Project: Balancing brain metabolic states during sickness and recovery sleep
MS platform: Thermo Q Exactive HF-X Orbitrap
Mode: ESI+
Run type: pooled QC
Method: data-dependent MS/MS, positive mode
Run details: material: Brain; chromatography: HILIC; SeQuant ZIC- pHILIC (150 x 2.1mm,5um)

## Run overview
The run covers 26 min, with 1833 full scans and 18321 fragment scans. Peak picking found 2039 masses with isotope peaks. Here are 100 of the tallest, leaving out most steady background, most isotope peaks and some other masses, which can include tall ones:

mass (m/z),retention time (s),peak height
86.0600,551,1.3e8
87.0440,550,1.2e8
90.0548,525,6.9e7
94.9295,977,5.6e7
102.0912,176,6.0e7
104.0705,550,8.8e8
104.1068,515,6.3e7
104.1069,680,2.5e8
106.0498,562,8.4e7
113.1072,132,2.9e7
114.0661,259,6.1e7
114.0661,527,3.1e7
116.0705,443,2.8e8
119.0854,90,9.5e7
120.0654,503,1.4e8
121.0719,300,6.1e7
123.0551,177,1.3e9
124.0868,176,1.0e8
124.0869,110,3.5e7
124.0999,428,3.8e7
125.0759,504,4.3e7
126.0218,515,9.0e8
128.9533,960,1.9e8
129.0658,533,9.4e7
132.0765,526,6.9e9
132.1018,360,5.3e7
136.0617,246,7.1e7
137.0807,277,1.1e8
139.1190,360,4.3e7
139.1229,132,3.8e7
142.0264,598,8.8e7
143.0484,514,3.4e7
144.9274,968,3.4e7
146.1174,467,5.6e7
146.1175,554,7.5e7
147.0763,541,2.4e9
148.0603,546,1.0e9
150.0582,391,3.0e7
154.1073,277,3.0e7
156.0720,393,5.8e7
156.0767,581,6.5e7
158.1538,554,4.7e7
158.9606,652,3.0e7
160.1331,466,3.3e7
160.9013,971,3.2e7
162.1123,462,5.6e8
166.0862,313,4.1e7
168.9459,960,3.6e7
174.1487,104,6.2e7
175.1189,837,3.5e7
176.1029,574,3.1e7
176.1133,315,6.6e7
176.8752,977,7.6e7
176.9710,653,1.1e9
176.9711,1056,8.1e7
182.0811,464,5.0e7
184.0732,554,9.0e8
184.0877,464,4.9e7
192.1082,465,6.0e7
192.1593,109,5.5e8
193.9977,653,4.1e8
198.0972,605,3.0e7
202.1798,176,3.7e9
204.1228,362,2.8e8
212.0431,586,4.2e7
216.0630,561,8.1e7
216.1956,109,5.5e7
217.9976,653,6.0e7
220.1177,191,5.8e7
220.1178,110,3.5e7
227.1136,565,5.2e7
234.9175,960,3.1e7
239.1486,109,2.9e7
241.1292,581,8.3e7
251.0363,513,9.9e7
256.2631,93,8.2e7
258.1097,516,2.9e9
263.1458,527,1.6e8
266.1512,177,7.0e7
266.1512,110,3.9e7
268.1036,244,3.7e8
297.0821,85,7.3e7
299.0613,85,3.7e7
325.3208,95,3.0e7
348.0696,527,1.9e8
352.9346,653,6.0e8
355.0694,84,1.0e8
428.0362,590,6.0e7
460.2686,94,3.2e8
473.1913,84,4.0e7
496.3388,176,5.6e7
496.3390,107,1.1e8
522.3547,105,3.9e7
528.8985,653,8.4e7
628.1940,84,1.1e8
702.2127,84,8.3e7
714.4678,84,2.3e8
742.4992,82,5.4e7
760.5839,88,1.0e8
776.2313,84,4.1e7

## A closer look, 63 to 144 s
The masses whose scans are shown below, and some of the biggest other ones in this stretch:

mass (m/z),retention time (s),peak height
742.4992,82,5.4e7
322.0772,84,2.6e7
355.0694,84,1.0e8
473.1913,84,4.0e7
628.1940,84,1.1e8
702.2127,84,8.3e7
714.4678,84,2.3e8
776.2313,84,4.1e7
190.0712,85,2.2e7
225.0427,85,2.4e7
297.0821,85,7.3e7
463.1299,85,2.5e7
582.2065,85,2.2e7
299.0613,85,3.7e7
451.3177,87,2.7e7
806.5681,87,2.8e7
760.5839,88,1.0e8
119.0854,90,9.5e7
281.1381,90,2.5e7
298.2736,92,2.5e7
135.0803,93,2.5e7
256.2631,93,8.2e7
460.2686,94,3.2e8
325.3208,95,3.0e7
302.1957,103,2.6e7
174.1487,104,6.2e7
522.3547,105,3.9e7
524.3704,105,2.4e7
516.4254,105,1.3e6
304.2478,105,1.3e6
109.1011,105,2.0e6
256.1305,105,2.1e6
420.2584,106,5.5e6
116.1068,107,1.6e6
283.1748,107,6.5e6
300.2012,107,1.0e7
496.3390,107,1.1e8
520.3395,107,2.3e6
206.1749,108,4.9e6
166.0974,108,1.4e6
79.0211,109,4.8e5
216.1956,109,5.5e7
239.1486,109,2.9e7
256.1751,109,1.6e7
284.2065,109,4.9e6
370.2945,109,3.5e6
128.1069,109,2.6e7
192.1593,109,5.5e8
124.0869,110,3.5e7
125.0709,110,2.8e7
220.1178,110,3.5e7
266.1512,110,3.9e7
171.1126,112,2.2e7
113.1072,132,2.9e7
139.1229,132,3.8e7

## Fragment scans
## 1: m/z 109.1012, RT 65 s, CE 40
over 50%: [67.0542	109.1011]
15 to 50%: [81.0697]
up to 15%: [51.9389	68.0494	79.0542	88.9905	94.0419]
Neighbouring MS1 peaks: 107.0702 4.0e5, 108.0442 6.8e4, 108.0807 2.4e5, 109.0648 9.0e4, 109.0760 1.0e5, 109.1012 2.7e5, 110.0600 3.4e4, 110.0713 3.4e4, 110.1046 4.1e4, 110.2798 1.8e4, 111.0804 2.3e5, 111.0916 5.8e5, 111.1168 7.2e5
The ion is C8H13+.
Peak assignments:
  m/z 67.0542 C5H7+
  m/z 79.0542 C6H7+
  m/z 81.0697 C6H9+
  m/z 109.1011 C8H13+ precursor

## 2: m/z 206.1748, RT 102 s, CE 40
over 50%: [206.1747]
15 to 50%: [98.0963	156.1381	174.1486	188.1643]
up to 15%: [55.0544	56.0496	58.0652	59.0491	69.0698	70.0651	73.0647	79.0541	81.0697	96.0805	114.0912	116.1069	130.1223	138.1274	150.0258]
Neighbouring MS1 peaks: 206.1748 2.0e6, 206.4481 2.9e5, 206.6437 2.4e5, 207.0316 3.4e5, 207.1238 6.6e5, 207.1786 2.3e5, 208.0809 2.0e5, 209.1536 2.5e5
The ion is C10H24NO3+.
Peak assignments:
  m/z 55.0544 C4H7+
  m/z 59.0491 C3H7O+
  m/z 69.0698 C5H9+
  m/z 70.0651 C4H8N+
  m/z 73.0647 C4H9O+
  m/z 81.0697 C6H9+
  m/z 96.0805 C6H10N+
  m/z 98.0963 C6H12N+
  m/z 116.1069 C6H14NO+
  m/z 130.1223 C7H16NO+
  m/z 138.1274 C9H16N+
  m/z 156.1381 C9H18NO+
  m/z 174.1486 C9H20NO2+
  m/z 188.1643 C10H22NO2+
  m/z 206.1747 C10H24NO3+ precursor

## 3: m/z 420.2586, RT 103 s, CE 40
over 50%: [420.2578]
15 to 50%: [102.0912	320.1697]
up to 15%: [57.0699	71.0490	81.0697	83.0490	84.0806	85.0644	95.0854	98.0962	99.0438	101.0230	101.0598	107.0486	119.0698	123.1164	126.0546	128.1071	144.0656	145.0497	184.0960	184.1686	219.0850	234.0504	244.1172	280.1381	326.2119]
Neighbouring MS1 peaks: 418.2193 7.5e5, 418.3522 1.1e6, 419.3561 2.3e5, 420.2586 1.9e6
Ion C20H38NO8+, likely [M+H]+ of C20H37NO8; structure open.
Peak assignments:
  m/z 57.0699 C4H9+
  m/z 71.0490 C4H7O+
  m/z 81.0697 C6H9+
  m/z 83.0490 C5H7O+
  m/z 84.0806 C5H10N+
  m/z 85.0644 C5H9O+
  m/z 98.0962 C6H12N+
  m/z 99.0438 C5H7O2+
  m/z 101.0230 C4H5O3+
  m/z 101.0598 C5H9O2+
  m/z 102.0912 C5H12NO+
  m/z 107.0486 C7H7O+
  m/z 123.1164 C9H15+
  m/z 126.0546 C6H8NO2+
  m/z 144.0656 C6H10NO3+
  m/z 145.0497 C6H9O4+
  m/z 184.1686 C11H22NO+
  m/z 244.1172 C11H18NO5+
  m/z 280.1381 C11H22NO7+
  m/z 320.1697 C14H26NO7+
  m/z 420.2578 C20H38NO8+ precursor

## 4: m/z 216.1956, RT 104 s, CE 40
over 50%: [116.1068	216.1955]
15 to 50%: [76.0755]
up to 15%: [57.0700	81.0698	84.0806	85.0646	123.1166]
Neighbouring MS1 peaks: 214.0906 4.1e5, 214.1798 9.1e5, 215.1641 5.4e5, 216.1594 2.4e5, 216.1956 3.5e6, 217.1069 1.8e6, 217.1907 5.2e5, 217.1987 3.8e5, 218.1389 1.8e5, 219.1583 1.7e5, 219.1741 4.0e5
Level 3: related to the [M+H]+ ion of 4-Hydroxy-1-(2-hydroxyethyl)-2,2,6,6-tetramethylpiperidine, CC1(C)CC(O)CC(C)(C)N1CCO, with +CH2 (+14.0157 Da). (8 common, 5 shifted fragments) Formula C12H25NO2, [M+H]+. Reads as one more CH2 (methylated form or homolog). The link is tentative.
Peak assignments:
  m/z 57.0700 C4H9+
  m/z 76.0755 C3H10NO+
  m/z 81.0698 C6H9+
  m/z 84.0806 C5H10N+
  m/z 85.0646 C5H9O+
  m/z 116.1068 C6H14NO+
  m/z 123.1166 C9H15+
  m/z 216.1955 C12H26NO2+ precursor

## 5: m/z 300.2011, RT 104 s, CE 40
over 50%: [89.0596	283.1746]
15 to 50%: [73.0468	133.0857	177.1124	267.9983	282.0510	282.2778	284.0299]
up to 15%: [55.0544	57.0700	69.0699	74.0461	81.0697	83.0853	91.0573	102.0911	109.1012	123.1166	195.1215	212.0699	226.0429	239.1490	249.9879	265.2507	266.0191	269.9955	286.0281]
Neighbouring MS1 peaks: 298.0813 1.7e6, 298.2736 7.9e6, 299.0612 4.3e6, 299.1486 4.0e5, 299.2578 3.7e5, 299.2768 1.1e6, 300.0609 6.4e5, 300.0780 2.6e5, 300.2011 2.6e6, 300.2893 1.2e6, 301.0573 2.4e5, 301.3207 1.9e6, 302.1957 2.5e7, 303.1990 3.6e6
[M+NH4]+ of C12H26O7; best candidate, uncertain: Hexaethylene glycol, OCCOCCOCCOCCOCCOCCO. This scan alone may not settle the call.
Peak assignments:
  m/z 55.0544 C4H7+
  m/z 57.0700 C4H9+
  m/z 69.0699 C5H9+
  m/z 81.0697 C6H9+
  m/z 83.0853 C6H11+
  m/z 89.0596 C4H9O2+
  m/z 109.1012 C8H13+
  m/z 123.1166 C9H15+
  m/z 133.0857 C6H13O3+
  m/z 195.1215 C8H19O5+
  m/z 283.1746 C12H27O7+
Ranked candidates for C12H26O7 [M+NH4]+:
  Hexaethylene glycol, OCCOCCOCCOCCOCCOCCO 68%
  not listed 32%

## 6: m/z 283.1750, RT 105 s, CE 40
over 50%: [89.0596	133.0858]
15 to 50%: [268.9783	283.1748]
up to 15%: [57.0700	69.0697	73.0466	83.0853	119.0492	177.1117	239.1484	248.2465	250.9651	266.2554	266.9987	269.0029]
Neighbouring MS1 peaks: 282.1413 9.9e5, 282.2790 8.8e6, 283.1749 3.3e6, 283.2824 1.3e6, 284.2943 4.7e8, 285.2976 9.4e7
Appears at about the same time as scan 5, and the two masses fit one molecule, C12H26O7, as [M+NH4]+ there and [M+H]+ here. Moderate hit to Hexaethylene glycol, O(CCO)CCOCCOCCOCCOCCO; C12H26O7 as [M+H]+. The formula is firmer than the structure.
Peak assignments:
  m/z 89.0596 C4H9O2+
  m/z 133.0858 C6H13O3+
  m/z 177.1117 C8H17O4+
  m/z 239.1484 C10H23O6+
  m/z 283.1748 C12H27O7+ precursor

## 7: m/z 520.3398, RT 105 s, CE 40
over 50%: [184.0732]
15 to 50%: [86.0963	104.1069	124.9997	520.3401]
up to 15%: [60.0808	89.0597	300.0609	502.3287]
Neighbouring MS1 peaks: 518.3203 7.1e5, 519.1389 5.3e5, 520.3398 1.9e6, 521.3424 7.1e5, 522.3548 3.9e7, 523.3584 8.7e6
Lipid: LPC 18:2 (C26H50NO7P, [M+H]+).
Peak assignments:
  m/z 60.0808 C3H10N+
  m/z 86.0963 C5H12N+
  m/z 104.1069 C5H14NO+
  m/z 124.9997 C2H6O4P+
  m/z 184.0732 C5H15NO4P+
  m/z 502.3287 C26H49NO6P+
  m/z 520.3401 C26H51NO7P+ precursor

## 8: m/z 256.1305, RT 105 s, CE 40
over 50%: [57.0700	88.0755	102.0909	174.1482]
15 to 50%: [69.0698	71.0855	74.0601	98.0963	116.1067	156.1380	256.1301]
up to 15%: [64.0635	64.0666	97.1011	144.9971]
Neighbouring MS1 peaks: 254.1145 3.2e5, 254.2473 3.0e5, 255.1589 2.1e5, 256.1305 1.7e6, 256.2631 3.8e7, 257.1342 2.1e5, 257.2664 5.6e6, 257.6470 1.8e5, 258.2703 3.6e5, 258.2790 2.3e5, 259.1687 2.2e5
By mass alone: 174.1482 C9H20NO2+, 156.1380 C9H18NO+, 116.1067 C6H14NO+, 102.0909 C5H12NO+, 98.0963 C6H12N+, 97.1011 C7H13+, 88.0755 C4H10NO+, 74.0601 C3H8NO+, 71.0855 C5H11+, 69.0698 C5H9+, 57.0700 C4H9+. Tentative formulas, best first: C9H23NO5P+, score 0.33. The spectrum may be mixed.

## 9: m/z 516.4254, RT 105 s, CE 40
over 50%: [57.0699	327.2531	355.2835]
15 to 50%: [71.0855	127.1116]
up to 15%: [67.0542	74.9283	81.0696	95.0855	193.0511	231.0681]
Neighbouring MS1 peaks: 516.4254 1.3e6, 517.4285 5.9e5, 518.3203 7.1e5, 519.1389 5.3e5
The ion is C29H58NO6+.
Peak assignments:
  m/z 57.0699 C4H9+
  m/z 67.0542 C5H7+
  m/z 71.0855 C5H11+
  m/z 81.0696 C6H9+
  m/z 95.0855 C7H11+
  m/z 127.1116 C8H15O+
  m/z 327.2531 C19H35O4+
  m/z 355.2835 C21H39O4+

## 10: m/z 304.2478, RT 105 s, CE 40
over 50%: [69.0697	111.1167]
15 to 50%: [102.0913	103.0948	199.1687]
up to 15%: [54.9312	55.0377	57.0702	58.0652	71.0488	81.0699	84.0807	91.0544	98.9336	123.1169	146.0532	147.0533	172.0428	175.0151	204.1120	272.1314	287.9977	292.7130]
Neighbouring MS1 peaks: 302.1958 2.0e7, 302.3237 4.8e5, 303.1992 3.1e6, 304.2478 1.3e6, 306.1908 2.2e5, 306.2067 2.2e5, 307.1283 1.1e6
The ion is C16H34NO4+.
Peak assignments:
  m/z 57.0702 C4H9+
  m/z 69.0697 C5H9+
  m/z 71.0488 C4H7O+
  m/z 81.0699 C6H9+
  m/z 91.0544 C7H7+
  m/z 111.1167 C8H15+
  m/z 123.1169 C9H15+
  m/z 199.1687 C12H23O2+

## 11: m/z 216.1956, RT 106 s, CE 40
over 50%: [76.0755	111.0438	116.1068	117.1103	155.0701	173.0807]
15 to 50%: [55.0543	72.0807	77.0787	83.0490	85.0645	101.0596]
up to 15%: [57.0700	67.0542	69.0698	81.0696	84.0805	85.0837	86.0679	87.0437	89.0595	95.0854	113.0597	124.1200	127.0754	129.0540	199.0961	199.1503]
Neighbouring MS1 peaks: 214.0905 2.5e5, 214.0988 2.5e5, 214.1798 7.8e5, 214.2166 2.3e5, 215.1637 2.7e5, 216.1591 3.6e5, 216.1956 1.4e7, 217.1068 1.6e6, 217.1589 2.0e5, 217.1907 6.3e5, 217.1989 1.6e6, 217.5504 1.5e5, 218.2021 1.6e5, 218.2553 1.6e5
Ion C12H26NO2+, likely [M+H]+ of C12H25NO2; structure open.

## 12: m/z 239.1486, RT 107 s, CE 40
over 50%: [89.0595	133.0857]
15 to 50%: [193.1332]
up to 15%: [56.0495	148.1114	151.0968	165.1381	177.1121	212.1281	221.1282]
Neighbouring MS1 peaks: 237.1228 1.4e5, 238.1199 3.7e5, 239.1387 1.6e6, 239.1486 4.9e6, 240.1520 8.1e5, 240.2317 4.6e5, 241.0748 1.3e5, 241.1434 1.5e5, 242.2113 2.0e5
[M+H]+ of C10H22O6, probably pentaethylene glycol, OCCOCCOCCOCCOCCO.
Peak assignments:
  m/z 89.0595 C4H9O2+ (*CCOCCO)
  m/z 133.0857 C6H13O3+ (*CCOCCOCCO)
  m/z 151.0968 C6H15O4+ (*OCCOCCOCCO)
  m/z 177.1121 C8H17O4+ (*CCOCCOCCOCCO)
Ranked candidates for C10H22O6 [M+H]+:
  pentaethylene glycol, OCCOCCOCCOCCOCCO 87%
  not listed 13%

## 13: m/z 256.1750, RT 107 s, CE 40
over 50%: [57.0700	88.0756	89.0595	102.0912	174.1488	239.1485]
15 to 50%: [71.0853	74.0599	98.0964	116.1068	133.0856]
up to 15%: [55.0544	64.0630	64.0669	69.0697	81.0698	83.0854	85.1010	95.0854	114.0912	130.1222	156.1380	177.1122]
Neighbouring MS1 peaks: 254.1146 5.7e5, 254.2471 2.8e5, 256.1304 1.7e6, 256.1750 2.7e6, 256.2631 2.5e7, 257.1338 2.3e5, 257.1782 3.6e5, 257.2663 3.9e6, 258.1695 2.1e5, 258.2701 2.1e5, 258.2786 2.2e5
Elutes with scan 12, and the two masses fit one molecule, C10H22O6, as [M+H]+ there and [M+NH4]+ here. That would make the ion C10H26NO6+.
Peak assignments:
  m/z 55.0544 C4H7+
  m/z 57.0700 C4H9+
  m/z 69.0697 C5H9+
  m/z 71.0853 C5H11+
  m/z 81.0698 C6H9+
  m/z 83.0854 C6H11+
  m/z 85.1010 C6H13+
  m/z 89.0595 C4H9O2+
  m/z 95.0854 C7H11+
  m/z 133.0856 C6H13O3+
  m/z 156.1380 C9H18NO+
  m/z 174.1488 C9H20NO2+
  m/z 177.1122 C8H17O4+
  m/z 239.1485 C10H23O6+

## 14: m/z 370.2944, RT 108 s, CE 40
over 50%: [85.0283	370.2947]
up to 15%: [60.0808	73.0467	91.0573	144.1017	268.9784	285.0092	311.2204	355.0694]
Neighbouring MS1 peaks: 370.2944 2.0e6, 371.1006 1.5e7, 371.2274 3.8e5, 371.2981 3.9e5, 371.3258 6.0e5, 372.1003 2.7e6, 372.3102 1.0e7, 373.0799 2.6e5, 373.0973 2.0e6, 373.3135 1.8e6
Lipid: CAR 14:1 (C21H39NO4, [M+H]+).
Peak assignments:
  m/z 60.0808 C3H10N+
  m/z 85.0283 C4H5O2+
  m/z 311.2204 C18H31O4+
  m/z 370.2947 C21H40NO4+ precursor

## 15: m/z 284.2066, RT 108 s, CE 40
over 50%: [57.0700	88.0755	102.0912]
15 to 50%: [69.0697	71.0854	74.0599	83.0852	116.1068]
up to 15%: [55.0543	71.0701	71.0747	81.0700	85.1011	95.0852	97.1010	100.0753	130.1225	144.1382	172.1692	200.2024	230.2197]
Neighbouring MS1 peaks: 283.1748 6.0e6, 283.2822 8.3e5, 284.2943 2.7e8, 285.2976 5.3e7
Ion formula probably C12H30NO6+. The call may need more than this one scan. The spectrum may be mixed.
Peak assignments:
  m/z 55.0543 C4H7+
  m/z 57.0700 C4H9+
  m/z 69.0697 C5H9+
  m/z 71.0854 C5H11+
  m/z 81.0700 C6H9+
  m/z 83.0852 C6H11+
  m/z 85.1011 C6H13+
  m/z 95.0852 C7H11+
  m/z 97.1010 C7H13+
  m/z 172.1692 C10H22NO+

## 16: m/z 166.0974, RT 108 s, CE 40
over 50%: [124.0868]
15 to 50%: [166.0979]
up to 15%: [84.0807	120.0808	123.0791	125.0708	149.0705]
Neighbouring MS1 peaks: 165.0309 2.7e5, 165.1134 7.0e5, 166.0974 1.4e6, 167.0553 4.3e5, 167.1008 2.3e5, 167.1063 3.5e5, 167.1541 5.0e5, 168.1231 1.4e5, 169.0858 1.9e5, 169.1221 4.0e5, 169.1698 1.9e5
Ion C8H12N3O+, likely [M+H]+ of C8H11N3O; structure open.
Peak assignments:
  m/z 84.0807 C5H10N+
  m/z 124.0868 C6H10N3+
  m/z 125.0708 C6H9N2O+
  m/z 166.0979 C8H12N3O+ precursor

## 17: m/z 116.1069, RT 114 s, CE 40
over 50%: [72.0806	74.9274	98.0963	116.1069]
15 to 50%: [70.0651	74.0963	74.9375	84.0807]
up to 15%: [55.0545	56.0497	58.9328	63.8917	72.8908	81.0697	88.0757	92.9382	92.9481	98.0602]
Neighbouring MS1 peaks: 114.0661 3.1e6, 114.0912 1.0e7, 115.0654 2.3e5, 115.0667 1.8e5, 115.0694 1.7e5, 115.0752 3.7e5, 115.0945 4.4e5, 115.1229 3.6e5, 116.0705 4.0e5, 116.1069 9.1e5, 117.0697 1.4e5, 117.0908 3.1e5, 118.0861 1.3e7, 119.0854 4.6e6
Mass differences fit H2O to 98.0963, CH4O to 84.0807, C2H2O to 74.0963, C2H6O to 70.0651. By mass alone: 98.0963 C6H12N+, 88.0757 C4H10NO+, 84.0807 C5H10N+, 74.0963 C4H12N+, 72.0806 C4H10N+, 70.0651 C4H8N+, 56.0497 C3H6N+, 55.0545 C4H7+.

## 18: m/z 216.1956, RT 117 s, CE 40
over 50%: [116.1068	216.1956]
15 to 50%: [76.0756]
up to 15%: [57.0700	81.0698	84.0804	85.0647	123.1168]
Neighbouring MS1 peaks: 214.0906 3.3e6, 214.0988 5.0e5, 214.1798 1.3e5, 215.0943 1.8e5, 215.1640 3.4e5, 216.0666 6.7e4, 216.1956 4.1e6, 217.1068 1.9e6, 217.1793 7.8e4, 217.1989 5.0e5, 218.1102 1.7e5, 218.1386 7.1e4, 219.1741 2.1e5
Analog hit: 4-Hydroxy-1-(2-hydroxyethyl)-2,2,6,6-tetramethylpiperidine | CC1(C)CC(O)CC(C)(C)N1CCO | [M+H]+ | delta +14.0157 | +CH2. 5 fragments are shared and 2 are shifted. That gives C12H25NO2 ([M+H]+). Most simply one more CH2 (methylated form or homolog), position undetermined. Treat the relationship as a lead only.
Peak assignments:
  m/z 57.0700 C4H9+
  m/z 76.0756 C3H10NO+
  m/z 81.0698 C6H9+
  m/z 84.0804 C5H10N+
  m/z 85.0647 C5H9O+
  m/z 116.1068 C6H14NO+
  m/z 123.1168 C9H15+
  m/z 216.1956 C12H26NO2+ precursor

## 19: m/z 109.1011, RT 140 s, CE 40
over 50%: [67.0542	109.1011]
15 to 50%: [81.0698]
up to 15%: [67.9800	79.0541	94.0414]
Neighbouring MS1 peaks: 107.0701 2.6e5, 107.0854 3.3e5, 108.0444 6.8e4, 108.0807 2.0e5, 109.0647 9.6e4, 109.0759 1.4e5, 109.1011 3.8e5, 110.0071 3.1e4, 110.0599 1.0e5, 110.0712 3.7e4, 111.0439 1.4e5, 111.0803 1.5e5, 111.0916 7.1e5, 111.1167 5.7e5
Ion formula probably C8H13+. May be an in-source fragment.
Peak assignments:
  m/z 67.0542 C5H7+
  m/z 79.0541 C6H7+
  m/z 81.0698 C6H9+
  m/z 109.1011 C8H13+ precursor

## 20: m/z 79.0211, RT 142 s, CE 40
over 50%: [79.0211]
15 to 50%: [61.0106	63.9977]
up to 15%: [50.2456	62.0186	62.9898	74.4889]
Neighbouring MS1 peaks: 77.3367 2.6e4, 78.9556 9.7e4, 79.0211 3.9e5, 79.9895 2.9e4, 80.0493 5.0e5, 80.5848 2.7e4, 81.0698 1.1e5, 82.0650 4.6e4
Likely Dimethyl sulfoxide, C[S+](C)[O-] or a close isomer (C2H6OS, [M+H]+).
Peak assignments:
  m/z 61.0106 C2H5S+
  m/z 62.9898 CH3OS+
  m/z 79.0211 C2H7OS+ precursor
Ranked candidates for C2H6OS [M+H]+:
  Dimethyl sulfoxide, C[S+](C)[O-] 45%
  not listed 55%

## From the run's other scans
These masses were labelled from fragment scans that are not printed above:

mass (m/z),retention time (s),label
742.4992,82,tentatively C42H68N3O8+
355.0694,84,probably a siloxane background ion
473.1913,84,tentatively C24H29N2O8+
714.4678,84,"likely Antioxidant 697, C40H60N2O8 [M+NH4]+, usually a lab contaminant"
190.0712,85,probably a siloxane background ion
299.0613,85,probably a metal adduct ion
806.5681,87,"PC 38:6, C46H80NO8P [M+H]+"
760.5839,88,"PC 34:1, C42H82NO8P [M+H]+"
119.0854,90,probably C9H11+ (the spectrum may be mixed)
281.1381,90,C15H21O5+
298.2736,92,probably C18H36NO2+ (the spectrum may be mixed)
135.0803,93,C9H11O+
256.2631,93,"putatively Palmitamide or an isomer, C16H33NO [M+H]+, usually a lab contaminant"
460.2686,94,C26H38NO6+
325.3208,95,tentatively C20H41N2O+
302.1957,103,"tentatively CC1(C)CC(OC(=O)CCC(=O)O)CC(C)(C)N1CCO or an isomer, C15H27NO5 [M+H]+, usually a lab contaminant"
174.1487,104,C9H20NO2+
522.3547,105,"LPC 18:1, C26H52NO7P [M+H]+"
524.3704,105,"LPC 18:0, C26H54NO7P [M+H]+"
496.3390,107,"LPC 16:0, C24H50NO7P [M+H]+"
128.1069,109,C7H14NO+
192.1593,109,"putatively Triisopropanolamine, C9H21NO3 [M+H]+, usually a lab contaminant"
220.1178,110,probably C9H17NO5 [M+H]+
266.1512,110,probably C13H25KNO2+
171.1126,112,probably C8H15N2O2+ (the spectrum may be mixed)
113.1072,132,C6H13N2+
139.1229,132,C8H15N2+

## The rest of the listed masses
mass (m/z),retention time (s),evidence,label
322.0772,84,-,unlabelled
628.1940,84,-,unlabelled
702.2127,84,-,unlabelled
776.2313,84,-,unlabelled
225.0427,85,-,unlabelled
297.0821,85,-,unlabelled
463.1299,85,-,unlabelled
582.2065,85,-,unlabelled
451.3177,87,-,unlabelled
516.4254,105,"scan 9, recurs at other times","C29H58NO6+ (perhaps background, or a peak's tail)"
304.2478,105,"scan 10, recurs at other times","C16H34NO4+ (perhaps background, or a peak's tail)"
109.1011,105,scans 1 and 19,C8H13+
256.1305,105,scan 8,unlabelled
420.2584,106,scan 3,probably C20H37NO8 [M+H]+
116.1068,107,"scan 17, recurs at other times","unlabelled (perhaps background, or a peak's tail)"
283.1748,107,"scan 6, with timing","probably [M+H]+ of the molecule that gives 300.2012 (tentatively Hexaethylene glycol), usually a lab contaminant"
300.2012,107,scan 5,"tentatively Hexaethylene glycol, C12H26O7 [M+NH4]+, usually a lab contaminant"
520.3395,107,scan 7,"LPC 18:2, C26H50NO7P [M+H]+"
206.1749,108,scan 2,C10H24NO3+
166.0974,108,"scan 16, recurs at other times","probably C8H11N3O [M+H]+ (perhaps background, or a peak's tail)"
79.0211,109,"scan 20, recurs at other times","likely Dimethyl sulfoxide or an isomer, C2H6OS [M+H]+, usually a lab contaminant (perhaps background, or a peak's tail)"
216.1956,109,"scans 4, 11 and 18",probably C12H25NO2 [M+H]+
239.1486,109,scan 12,"likely pentaethylene glycol, C10H22O6 [M+H]+, usually a lab contaminant"
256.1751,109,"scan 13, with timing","probably [M+NH4]+ of the molecule that gives 239.1486 (likely pentaethylene glycol), usually a lab contaminant"
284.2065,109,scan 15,tentatively C12H30NO6+ (the spectrum may be mixed)
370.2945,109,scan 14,"CAR 14:1, C21H39NO4 [M+H]+"
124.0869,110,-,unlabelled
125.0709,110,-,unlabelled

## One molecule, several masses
- At 107 s, 2 masses probably come from one molecule, tentatively Hexaethylene glycol (C12H26O7), usually a lab contaminant: 300.2012 [M+NH4]+ and 283.1748 [M+H]+.
- At 109 s, 2 masses probably come from one molecule, likely pentaethylene glycol (C10H22O6), usually a lab contaminant: 239.1486 [M+H]+ and 256.1751 [M+NH4]+.